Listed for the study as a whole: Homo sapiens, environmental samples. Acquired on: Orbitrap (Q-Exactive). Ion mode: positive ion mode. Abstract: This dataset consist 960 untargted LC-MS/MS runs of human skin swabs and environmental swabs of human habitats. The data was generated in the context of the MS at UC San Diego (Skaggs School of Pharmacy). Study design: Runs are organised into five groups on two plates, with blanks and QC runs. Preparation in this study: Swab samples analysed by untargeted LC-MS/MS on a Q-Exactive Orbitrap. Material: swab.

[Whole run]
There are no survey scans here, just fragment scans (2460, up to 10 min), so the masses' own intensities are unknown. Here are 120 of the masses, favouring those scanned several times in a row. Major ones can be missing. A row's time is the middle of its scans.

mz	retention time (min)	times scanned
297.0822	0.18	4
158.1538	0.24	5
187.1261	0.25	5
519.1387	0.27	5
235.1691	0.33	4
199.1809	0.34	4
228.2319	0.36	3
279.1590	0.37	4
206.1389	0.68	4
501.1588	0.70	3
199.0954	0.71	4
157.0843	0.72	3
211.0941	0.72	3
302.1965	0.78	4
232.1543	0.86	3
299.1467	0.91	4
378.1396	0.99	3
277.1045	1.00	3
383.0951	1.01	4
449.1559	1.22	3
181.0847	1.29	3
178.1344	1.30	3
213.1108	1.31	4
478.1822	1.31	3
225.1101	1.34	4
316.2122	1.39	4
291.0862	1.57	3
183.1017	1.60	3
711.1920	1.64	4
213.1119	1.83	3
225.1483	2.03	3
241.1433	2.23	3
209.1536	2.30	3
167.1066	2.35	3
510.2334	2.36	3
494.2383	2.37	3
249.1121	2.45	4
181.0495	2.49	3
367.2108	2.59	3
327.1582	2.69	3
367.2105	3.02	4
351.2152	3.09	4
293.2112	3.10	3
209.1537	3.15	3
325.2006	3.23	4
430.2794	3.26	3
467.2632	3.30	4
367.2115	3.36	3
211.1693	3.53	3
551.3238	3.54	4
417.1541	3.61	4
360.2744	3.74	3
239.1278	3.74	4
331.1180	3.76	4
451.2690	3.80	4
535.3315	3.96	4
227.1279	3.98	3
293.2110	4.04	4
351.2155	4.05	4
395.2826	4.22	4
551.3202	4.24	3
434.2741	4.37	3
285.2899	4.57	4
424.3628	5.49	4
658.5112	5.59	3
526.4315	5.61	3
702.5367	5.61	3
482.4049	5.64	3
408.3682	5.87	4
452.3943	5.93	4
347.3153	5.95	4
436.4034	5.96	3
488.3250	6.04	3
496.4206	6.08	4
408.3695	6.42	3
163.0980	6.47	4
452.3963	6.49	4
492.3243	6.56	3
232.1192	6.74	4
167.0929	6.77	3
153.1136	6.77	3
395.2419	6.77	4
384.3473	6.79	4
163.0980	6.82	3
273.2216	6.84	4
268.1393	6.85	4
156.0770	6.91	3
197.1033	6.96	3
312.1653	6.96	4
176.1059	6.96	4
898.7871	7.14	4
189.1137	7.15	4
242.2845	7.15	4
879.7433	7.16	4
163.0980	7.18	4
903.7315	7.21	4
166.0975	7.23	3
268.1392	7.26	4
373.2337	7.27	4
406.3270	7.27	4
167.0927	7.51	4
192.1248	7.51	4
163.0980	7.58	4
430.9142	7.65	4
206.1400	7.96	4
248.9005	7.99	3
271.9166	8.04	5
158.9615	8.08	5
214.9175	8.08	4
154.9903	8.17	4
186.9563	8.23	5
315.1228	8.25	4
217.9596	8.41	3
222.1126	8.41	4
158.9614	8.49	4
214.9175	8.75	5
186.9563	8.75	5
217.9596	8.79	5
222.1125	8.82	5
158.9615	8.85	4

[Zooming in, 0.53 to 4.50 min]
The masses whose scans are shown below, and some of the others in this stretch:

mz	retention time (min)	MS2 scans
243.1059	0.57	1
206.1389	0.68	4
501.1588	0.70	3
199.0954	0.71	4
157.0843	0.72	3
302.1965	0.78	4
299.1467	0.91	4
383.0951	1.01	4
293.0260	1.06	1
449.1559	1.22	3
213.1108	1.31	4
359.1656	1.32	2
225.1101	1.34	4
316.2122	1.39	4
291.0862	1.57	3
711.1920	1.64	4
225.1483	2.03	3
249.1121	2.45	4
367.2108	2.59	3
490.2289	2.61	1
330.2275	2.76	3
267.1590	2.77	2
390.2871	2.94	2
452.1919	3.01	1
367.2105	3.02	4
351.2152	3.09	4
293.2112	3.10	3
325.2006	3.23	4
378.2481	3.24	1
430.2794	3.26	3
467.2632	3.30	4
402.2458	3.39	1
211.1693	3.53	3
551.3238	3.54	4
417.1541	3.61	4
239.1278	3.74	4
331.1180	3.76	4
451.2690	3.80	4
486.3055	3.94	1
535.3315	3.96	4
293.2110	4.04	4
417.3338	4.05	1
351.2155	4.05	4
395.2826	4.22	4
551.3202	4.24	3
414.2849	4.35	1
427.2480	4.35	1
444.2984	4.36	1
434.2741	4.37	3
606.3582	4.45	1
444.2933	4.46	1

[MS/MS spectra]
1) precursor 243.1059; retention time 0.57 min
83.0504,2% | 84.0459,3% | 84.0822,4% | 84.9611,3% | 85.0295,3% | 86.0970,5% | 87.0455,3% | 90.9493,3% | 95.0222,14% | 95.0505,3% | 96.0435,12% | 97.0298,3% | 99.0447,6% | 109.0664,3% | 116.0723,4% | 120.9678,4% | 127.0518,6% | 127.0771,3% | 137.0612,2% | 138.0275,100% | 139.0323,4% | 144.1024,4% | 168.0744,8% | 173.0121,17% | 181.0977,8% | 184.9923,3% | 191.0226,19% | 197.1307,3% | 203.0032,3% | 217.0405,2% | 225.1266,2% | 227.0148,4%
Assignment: C7H16N4NaO4+; most likely C7H16N4O4 as [M+Na]+. No structure assigned. A better scan would help confirm this. Estimated probability 0.76.
Ranked candidates for C7H16N4O4 [M+Na]+: COCNC(=O)NCNC(=O)NCOC (22%) | CON(C)C(=O)NCNC(=O)N(C)OC (in silico) (7%) | other (71%)
Peaks: 168.0744: C5H11N3NaO2+ loss of C2H5NO2 | 138.0275: C3H5N3NaO2+ | 99.0447: C5H7O2+ | 95.0222: C2H4N2NaO+ | 86.0970: C5H12N+

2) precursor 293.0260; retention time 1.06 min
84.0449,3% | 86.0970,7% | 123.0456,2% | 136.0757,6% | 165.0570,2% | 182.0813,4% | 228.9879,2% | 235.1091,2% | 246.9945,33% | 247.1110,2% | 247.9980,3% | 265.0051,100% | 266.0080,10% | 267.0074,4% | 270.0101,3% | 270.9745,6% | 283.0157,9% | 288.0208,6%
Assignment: Fragments with one fitting formula: 86.0970 C5H12N+. No formula scored well. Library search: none.

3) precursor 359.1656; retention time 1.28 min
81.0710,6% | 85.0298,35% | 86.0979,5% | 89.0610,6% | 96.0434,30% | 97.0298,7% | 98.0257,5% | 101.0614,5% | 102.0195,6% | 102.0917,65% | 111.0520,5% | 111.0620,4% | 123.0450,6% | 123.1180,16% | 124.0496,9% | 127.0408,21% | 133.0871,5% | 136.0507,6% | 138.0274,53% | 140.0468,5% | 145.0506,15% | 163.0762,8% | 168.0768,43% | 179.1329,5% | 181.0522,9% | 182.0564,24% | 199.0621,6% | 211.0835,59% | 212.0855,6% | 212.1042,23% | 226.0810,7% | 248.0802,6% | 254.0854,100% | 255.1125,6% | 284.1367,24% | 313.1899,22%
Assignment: Fragments with one fitting formula: 168.0768 C7H10N3O2+, 102.0917 C5H12NO+. No formula scored well. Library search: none.

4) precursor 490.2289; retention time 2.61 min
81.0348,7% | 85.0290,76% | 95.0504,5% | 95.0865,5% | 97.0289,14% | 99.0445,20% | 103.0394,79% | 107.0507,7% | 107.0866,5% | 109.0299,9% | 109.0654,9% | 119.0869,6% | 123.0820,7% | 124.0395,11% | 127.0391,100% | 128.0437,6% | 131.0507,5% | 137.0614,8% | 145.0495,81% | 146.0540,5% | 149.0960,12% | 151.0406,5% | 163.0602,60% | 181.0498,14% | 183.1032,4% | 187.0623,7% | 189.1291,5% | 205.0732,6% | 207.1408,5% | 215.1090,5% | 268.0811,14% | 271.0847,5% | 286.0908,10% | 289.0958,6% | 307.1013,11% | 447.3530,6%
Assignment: [M+NH4]+ of C22H32O11; a weak lead is CC(CCc1ccc(O)cc1)OC1OC(COC(=O)CC(C)(O)CC(=O)O)C(O)C(O)C1O or something close to it. Estimated probability 0.50.
Ranked candidates for C22H32O11 [M+NH4]+: CC(CCc1ccc(O)cc1)OC1OC(COC(=O)CC(C)(O)CC(=O)O)C(O)C(O)C1O (24%) | other (76%)
Peaks: 307.1013: C12H19O9+ | 268.0811: C12H14NO6+ | 181.0498: C9H9O4+ | 163.0602: C6H11O5+ | 149.0960: C10H13O+ | 145.0495: C6H9O4+ | 127.0391: C6H7O3+ | 109.0654: C7H9O+ | 103.0394: C4H7O3+ | 99.0445: C5H7O2+ | 97.0289: C5H5O2+ | 95.0865: C7H11+ | 85.0290: C4H5O2+

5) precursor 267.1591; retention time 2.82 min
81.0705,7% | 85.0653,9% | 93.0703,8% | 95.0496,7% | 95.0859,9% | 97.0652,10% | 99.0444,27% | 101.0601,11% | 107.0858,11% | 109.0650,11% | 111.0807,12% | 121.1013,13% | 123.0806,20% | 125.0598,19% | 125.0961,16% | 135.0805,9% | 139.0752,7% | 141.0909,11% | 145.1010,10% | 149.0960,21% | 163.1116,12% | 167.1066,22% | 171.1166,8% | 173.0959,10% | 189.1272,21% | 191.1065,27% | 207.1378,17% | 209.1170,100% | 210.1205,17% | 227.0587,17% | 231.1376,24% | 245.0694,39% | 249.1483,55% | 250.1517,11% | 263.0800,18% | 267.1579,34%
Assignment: C15H23O4+; most likely C15H22O4 as [M+H]+. No structure assigned. Estimated probability 0.80.
Peaks: 267.1579: C15H23O4+ precursor | 249.1483: C15H21O3+ loss of H2O | 231.1376: C15H19O2+ loss of 2 H2O | 209.1170: C12H17O3+ loss of C3H6O | 207.1378: C13H19O2+ loss of C2H4O2 | 191.1065: C12H15O2+ loss of C3H8O2 | 189.1272: C13H17O+ loss of C2H6O3 | 173.0959: C12H13O+ | 171.1166: C13H15+ | 167.1066: C10H15O2+ | 163.1116: C11H15O+ | 149.0960: C10H13O+ | 145.1010: C11H13+ | 141.0909: C8H13O2+ | 139.0752: C8H11O2+ | 135.0805: C9H11O+ | 125.0961: C8H13O+ | 125.0598: C7H9O2+ | 121.1013: C9H13+ | 111.0807: C7H11O+ | 109.0650: C7H9O+ | 107.0858: C8H11+ | 101.0601: C5H9O2+ | 99.0444: C5H7O2+ | 97.0652: C6H9O+ | 95.0859: C7H11+ | 95.0496: C6H7O+ | 93.0703: C7H9+ | 85.0653: C5H9O+ | 81.0705: C6H9+

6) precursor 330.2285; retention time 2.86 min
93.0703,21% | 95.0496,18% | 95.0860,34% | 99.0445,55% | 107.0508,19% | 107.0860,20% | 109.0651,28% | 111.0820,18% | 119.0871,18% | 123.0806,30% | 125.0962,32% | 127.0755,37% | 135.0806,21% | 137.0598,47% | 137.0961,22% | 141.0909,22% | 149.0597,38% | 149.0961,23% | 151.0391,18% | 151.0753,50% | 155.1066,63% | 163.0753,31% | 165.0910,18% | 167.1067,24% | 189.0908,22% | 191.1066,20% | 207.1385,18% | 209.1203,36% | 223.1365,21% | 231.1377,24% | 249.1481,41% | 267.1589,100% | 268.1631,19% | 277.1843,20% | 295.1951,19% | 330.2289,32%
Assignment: Ion formula probably C17H32NO5+. A better scan would help confirm this. Estimated probability 0.63.
Peaks: 330.2289: C17H32NO5+ precursor | 267.1589: C15H23O4+ | 249.1481: C15H21O3+ | 231.1377: C15H19O2+ | 167.1067: C10H15O2+ | 165.0910: C10H13O2+ | 163.0753: C10H11O2+ | 155.1066: C9H15O2+ | 151.0753: C9H11O2+ | 151.0391: C8H7O3+ | 149.0961: C10H13O+ | 149.0597: C9H9O2+ | 141.0909: C8H13O2+ | 137.0961: C9H13O+ | 137.0598: C8H9O2+ | 135.0806: C9H11O+ | 127.0755: C7H11O2+ | 125.0962: C8H13O+ | 109.0651: C7H9O+ | 107.0860: C8H11+ | 99.0445: C5H7O2+ | 95.0860: C7H11+ | 95.0496: C6H7O+ | 93.0703: C7H9+

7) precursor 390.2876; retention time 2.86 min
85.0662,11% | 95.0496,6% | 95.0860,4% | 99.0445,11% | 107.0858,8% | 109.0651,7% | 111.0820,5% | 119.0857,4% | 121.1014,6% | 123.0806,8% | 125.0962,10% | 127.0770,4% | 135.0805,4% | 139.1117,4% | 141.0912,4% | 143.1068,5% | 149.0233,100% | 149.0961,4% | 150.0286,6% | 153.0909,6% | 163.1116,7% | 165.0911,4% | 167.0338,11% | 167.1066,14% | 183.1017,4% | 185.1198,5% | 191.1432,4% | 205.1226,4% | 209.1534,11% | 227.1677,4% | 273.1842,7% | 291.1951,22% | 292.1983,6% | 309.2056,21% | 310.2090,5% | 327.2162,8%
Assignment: Fragments with one fitting formula: 125.0962 C8H13O+, 121.1014 C9H13+, 109.0651 C7H9O+, 107.0858 C8H11+, 99.0445 C5H7O2+, 95.0496 C6H7O+. No formula scored well. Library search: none.

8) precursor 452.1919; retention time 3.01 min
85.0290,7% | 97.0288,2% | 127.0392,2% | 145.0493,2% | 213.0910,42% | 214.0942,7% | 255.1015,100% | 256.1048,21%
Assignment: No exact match. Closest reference: 3-[4-methoxy-2-[(2S,3R,4S,5S,6R)-3,4,5-trihydroxy-6-(hydroxymethyl)oxan-2-yl]oxyphenyl]propanoic acid, COc1ccc(CCC(=O)O)c(OC2OC(CO)C(O)C(O)C2O)c1 ([M+NH4]+ 376.1602), shifted by +76.0313 (+C6H4). Formula C22H26O9, [M+NH4]+. Treat the relationship as a lead only.
Peaks: 255.1015: C16H15O3+ | 213.0910: C14H13O2+ | 97.0288: C5H5O2+ | 85.0290: C4H5O2+

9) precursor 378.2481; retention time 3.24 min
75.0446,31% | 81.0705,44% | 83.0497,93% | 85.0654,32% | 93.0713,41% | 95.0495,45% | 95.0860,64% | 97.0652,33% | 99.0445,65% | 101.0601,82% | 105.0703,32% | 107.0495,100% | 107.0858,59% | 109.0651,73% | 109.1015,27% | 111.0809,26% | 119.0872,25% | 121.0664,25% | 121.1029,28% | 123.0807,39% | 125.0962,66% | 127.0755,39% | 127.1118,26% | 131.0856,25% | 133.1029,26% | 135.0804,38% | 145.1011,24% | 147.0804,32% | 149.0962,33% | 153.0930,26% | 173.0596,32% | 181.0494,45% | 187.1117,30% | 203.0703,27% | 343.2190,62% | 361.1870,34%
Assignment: Ion formula C18H36NO7+; adduct and structure open. Another ion of the same compound would help confirm this. Estimated probability 0.93.
Peaks: 203.0703: C12H11O3+ | 187.1117: C13H15O+ | 181.0494: C9H9O4+ | 173.0596: C11H9O2+ | 149.0962: C10H13O+ | 147.0804: C10H11O+ | 145.1011: C11H13+ | 135.0804: C9H11O+ | 131.0856: C10H11+ | 127.1118: C8H15O+ | 127.0755: C7H11O2+ | 125.0962: C8H13O+ | 111.0809: C7H11O+ | 109.1015: C8H13+ | 109.0651: C7H9O+ | 107.0858: C8H11+ | 107.0495: C7H7O+ | 105.0703: C8H9+ | 101.0601: C5H9O2+ | 99.0445: C5H7O2+ | 97.0652: C6H9O+ | 95.0860: C7H11+ | 95.0495: C6H7O+ | 85.0654: C5H9O+ | 83.0497: C5H7O+ | 81.0705: C6H9+ | 75.0446: C3H7O2+

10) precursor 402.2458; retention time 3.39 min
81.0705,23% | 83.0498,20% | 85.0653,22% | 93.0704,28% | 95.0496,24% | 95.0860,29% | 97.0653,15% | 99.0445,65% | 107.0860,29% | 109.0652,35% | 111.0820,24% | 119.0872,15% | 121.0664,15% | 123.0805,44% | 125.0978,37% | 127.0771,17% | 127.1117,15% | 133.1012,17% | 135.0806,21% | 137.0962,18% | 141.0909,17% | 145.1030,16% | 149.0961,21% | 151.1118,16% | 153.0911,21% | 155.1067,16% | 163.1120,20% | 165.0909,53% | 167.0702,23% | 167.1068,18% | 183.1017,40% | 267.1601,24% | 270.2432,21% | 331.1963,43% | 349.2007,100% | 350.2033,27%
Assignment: Fragments with one fitting formula: 163.1120 C11H15O+, 155.1067 C9H15O2+, 151.1118 C10H15O+, 149.0961 C10H13O+, 137.0962 C9H13O+, 135.0806 C9H11O+, 133.1012 C10H13+, 127.1117 C8H15O+, 109.0652 C7H9O+, 107.0860 C8H11+, 99.0445 C5H7O2+, 97.0653 C6H9O+, 95.0860 C7H11+, 95.0496 C6H7O+, 93.0704 C7H9+, 85.0653 C5H9O+, 83.0498 C5H7O+, 81.0705 C6H9+. No formula scored well. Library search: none.

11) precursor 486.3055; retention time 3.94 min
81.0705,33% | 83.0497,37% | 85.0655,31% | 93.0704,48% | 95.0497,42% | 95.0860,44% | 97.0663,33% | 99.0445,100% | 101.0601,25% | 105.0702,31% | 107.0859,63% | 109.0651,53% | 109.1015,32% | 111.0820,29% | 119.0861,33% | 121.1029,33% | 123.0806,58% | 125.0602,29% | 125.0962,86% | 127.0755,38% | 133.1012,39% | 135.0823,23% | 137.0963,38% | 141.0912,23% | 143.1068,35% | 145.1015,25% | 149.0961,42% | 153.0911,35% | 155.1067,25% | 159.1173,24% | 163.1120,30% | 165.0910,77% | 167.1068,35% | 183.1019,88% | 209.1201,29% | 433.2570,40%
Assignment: Ion formula C25H44NO8+; adduct and structure open. Estimated probability 0.96.
Peaks: 433.2570: C25H37O6+ loss of 2 H2O + NH3 | 209.1201: C15H15N+• | 183.1019: C10H15O3+ | 167.1068: C10H15O2+ | 165.0910: C10H13O2+ | 163.1120: C11H15O+ | 159.1173: C12H15+ | 155.1067: C9H15O2+ | 153.0911: C9H13O2+ | 149.0961: C10H13O+ | 145.1015: C11H13+ | 143.1068: C8H15O2+ | 141.0912: C8H13O2+ | 137.0963: C9H13O+ | 133.1012: C10H13+ | 127.0755: C7H11O2+ | 125.0962: C8H13O+ | 125.0602: C7H9O2+ | 119.0861: C9H11+ | 109.1015: C8H13+ | 109.0651: C7H9O+ | 107.0859: C8H11+ | 105.0702: C8H9+ | 101.0601: C5H9O2+ | 99.0445: C5H7O2+ | 95.0860: C7H11+ | 95.0497: C6H7O+ | 93.0704: C7H9+ | 85.0655: C5H9O+ | 83.0497: C5H7O+ | 81.0705: C6H9+

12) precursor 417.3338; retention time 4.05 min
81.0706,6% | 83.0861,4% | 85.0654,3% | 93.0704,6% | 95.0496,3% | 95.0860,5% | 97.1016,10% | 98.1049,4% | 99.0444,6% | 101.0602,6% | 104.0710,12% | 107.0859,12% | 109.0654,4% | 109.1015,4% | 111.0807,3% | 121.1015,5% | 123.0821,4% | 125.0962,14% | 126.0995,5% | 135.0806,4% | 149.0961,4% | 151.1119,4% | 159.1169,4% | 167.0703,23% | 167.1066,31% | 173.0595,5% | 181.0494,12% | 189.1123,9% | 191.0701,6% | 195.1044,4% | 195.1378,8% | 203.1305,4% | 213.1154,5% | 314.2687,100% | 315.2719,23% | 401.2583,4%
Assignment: Fragments with one fitting formula: 125.0962 C8H13O+, 107.0859 C8H11+, 104.0710 C4H10NO2+, 101.0602 C5H9O2+, 99.0444 C5H7O2+, 97.1016 C7H13+, 95.0860 C7H11+, 93.0704 C7H9+, 81.0706 C6H9+. Formula candidates: C22H45N2O5+, score 0.10. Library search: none.

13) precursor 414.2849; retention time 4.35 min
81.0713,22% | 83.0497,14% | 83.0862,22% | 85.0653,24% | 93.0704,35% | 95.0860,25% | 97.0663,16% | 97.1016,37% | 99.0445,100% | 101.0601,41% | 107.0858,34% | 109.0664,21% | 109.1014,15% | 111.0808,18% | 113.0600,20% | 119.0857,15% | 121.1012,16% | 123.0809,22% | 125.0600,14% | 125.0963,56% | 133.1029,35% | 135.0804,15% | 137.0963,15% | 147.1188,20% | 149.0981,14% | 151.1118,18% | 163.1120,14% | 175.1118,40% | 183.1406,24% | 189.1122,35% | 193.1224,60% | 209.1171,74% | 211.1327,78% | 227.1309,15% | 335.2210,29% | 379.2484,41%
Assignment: C22H40NO6+; most likely C22H36O6 as [M+NH4]+. No structure assigned. Estimated probability 0.93.
Peaks: 379.2484: C22H35O5+ loss of H2O + NH3 | 335.2210: C20H31O4+ | 227.1309: C15H17NO+• | 211.1327: C12H19O3+ | 209.1171: C12H17O3+ | 193.1224: C12H17O2+ | 189.1122: C9H17O4+ | 175.1118: C12H15O+ | 163.1120: C11H15O+ | 151.1118: C10H15O+ | 137.0963: C9H13O+ | 135.0804: C9H11O+ | 125.0963: C8H13O+ | 125.0600: C7H9O2+ | 121.1012: C9H13+ | 119.0857: C9H11+ | 113.0600: C6H9O2+ | 111.0808: C7H11O+ | 109.1014: C8H13+ | 107.0858: C8H11+ | 101.0601: C5H9O2+ | 99.0445: C5H7O2+ | 97.1016: C7H13+ | 95.0860: C7H11+ | 93.0704: C7H9+ | 85.0653: C5H9O+ | 83.0862: C6H11+ | 83.0497: C5H7O+

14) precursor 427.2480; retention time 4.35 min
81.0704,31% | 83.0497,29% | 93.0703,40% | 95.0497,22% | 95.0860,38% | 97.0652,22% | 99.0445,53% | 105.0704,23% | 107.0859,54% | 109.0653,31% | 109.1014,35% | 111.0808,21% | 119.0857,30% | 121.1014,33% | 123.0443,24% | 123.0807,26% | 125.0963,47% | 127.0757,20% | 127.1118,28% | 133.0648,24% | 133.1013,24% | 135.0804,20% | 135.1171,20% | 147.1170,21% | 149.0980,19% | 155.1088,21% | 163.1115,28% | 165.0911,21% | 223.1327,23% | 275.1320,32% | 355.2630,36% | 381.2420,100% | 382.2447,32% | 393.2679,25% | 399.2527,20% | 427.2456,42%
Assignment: Level 4: C26H35O5+.
Peaks: 427.2456: C26H35O5+ precursor | 399.2527: C25H35O4+ loss of CO | 381.2420: C25H33O3+ loss of CH2O2 | 355.2630: C24H35O2+ loss of C2O3 | 223.1327: C13H19O3+ | 165.0911: C10H13O2+ | 163.1115: C11H15O+ | 147.1170: C11H15+ | 135.1171: C10H15+ | 135.0804: C9H11O+ | 133.1013: C10H13+ | 133.0648: C9H9O+ | 127.1118: C8H15O+ | 127.0757: C7H11O2+ | 125.0963: C8H13O+ | 123.0443: C7H7O2+ | 121.1014: C9H13+ | 119.0857: C9H11+ | 111.0808: C7H11O+ | 109.1014: C8H13+ | 109.0653: C7H9O+ | 107.0859: C8H11+ | 105.0704: C8H9+ | 99.0445: C5H7O2+ | 97.0652: C6H9O+ | 95.0860: C7H11+ | 95.0497: C6H7O+ | 93.0703: C7H9+ | 83.0497: C5H7O+ | 81.0704: C6H9+

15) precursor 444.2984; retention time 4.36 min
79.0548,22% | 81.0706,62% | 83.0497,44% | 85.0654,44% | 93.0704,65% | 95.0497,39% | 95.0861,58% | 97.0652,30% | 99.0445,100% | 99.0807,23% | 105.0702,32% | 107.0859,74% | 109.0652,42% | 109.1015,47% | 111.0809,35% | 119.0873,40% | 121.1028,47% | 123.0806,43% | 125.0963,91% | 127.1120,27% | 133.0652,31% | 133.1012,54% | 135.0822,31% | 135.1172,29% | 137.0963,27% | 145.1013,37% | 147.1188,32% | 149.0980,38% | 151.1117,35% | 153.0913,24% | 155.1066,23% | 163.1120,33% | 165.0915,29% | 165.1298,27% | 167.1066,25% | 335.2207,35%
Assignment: C23H42NO7+; most likely C23H38O7 as [M+NH4]+. No structure assigned. Estimated probability 0.91.
Peaks: 335.2207: C20H31O4+ | 167.1066: C10H15O2+ | 165.0915: C10H13O2+ | 163.1120: C11H15O+ | 155.1066: C9H15O2+ | 153.0913: C9H13O2+ | 151.1117: C10H15O+ | 145.1013: C11H13+ | 137.0963: C9H13O+ | 135.1172: C10H15+ | 133.1012: C10H13+ | 133.0652: C9H9O+ | 127.1120: C8H15O+ | 125.0963: C8H13O+ | 111.0809: C7H11O+ | 109.1015: C8H13+ | 109.0652: C7H9O+ | 107.0859: C8H11+ | 105.0702: C8H9+ | 99.0807: C6H11O+ | 99.0445: C5H7O2+ | 97.0652: C6H9O+ | 95.0861: C7H11+ | 95.0497: C6H7O+ | 93.0704: C7H9+ | 85.0654: C5H9O+ | 83.0497: C5H7O+ | 81.0706: C6H9+ | 79.0548: C6H7+

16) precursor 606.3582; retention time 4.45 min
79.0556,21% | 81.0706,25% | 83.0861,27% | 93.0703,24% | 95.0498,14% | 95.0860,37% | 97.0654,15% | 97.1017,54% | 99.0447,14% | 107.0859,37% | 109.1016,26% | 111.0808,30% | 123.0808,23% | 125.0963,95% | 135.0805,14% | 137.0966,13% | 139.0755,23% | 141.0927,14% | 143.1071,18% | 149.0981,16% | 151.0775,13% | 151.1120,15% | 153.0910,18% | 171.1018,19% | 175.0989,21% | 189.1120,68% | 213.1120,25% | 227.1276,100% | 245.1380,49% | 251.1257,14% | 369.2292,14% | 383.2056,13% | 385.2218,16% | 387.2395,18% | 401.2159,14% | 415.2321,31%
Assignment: Fragments with one fitting formula: 171.1018 C9H15O3+, 151.1120 C10H15O+, 143.1071 C8H15O2+, 137.0966 C9H13O+, 135.0805 C9H11O+, 125.0963 C8H13O+, 111.0808 C7H11O+, 109.1016 C8H13+, 107.0859 C8H11+, 99.0447 C5H7O2+, 97.1017 C7H13+, 97.0654 C6H9O+, 95.0860 C7H11+, 95.0498 C6H7O+, 93.0703 C7H9+, 83.0861 C6H11+, 81.0706 C6H9+. No formula scored well. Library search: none.

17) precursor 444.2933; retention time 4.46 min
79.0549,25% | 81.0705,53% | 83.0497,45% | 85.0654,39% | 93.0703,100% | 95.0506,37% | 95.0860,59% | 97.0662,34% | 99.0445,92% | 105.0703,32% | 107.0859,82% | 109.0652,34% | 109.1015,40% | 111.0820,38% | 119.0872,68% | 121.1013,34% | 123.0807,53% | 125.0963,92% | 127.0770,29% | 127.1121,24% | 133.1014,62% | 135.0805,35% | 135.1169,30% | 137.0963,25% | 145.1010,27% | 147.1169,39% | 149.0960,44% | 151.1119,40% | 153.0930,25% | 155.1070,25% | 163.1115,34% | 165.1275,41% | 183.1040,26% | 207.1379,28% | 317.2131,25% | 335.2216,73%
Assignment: Ion formula C23H42NO7+; adduct and structure open. Estimated probability 1.00.
Peaks: 335.2216: C20H31O4+ | 207.1379: C13H19O2+ | 183.1040: C13H13N+• | 165.1275: C11H17O+ | 163.1115: C11H15O+ | 155.1070: C9H15O2+ | 151.1119: C10H15O+ | 149.0960: C10H13O+ | 147.1169: C11H15+ | 145.1010: C11H13+ | 137.0963: C9H13O+ | 135.1169: C10H15+ | 135.0805: C9H11O+ | 133.1014: C10H13+ | 127.1121: C8H15O+ | 125.0963: C8H13O+ | 121.1013: C9H13+ | 109.1015: C8H13+ | 109.0652: C7H9O+ | 107.0859: C8H11+ | 105.0703: C8H9+ | 99.0445: C5H7O2+ | 95.0860: C7H11+ | 93.0703: C7H9+ | 85.0654: C5H9O+ | 83.0497: C5H7O+ | 81.0705: C6H9+ | 79.0549: C6H7+

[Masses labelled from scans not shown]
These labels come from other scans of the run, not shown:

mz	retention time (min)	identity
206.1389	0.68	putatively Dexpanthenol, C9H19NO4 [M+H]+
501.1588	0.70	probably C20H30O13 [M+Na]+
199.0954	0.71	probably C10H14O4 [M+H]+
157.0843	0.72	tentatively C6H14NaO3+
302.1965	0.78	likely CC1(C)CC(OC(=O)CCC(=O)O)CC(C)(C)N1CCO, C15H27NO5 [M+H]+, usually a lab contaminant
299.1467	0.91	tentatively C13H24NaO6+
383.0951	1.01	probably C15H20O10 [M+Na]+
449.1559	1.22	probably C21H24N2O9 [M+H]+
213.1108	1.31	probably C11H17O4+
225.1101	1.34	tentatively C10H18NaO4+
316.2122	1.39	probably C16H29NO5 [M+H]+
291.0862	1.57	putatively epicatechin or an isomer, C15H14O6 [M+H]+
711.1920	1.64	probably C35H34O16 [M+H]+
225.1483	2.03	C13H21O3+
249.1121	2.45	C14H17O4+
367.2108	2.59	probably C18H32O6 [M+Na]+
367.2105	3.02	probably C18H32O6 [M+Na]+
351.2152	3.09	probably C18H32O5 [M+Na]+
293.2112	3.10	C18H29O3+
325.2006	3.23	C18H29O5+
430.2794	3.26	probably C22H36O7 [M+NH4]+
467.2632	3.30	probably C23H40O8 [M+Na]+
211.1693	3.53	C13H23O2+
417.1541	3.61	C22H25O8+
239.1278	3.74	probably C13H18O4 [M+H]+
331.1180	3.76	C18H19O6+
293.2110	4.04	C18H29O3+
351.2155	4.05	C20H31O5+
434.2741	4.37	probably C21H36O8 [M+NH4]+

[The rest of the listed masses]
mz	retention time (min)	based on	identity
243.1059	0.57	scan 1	probably C7H16N4O4 [M+Na]+
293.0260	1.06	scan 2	not assigned
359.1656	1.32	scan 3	not assigned
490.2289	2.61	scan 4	tentatively CC(CCc1ccc(O)cc1)OC1OC(COC(=O)CC(C)(O)CC(=O)O)C(O)C(O)C1O or an isomer, C22H32O11 [M+NH4]+
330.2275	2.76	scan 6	tentatively C17H32NO5+
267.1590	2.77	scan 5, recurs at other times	probably C15H22O4 [M+H]+ (perhaps background, or a peak's tail)
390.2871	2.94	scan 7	not assigned
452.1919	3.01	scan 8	probably C22H26O9 [M+NH4]+
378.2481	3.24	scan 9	probably C18H36NO7+
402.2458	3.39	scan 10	not assigned
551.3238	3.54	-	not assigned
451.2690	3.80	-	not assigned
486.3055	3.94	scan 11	C25H44NO8+
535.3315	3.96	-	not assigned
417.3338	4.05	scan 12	not assigned
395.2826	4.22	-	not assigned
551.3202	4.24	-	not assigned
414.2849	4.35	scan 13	probably C22H36O6 [M+NH4]+
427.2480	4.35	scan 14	C26H35O5+
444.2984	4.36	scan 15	probably C23H38O7 [M+NH4]+
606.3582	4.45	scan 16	not assigned
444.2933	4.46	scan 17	C23H42NO7+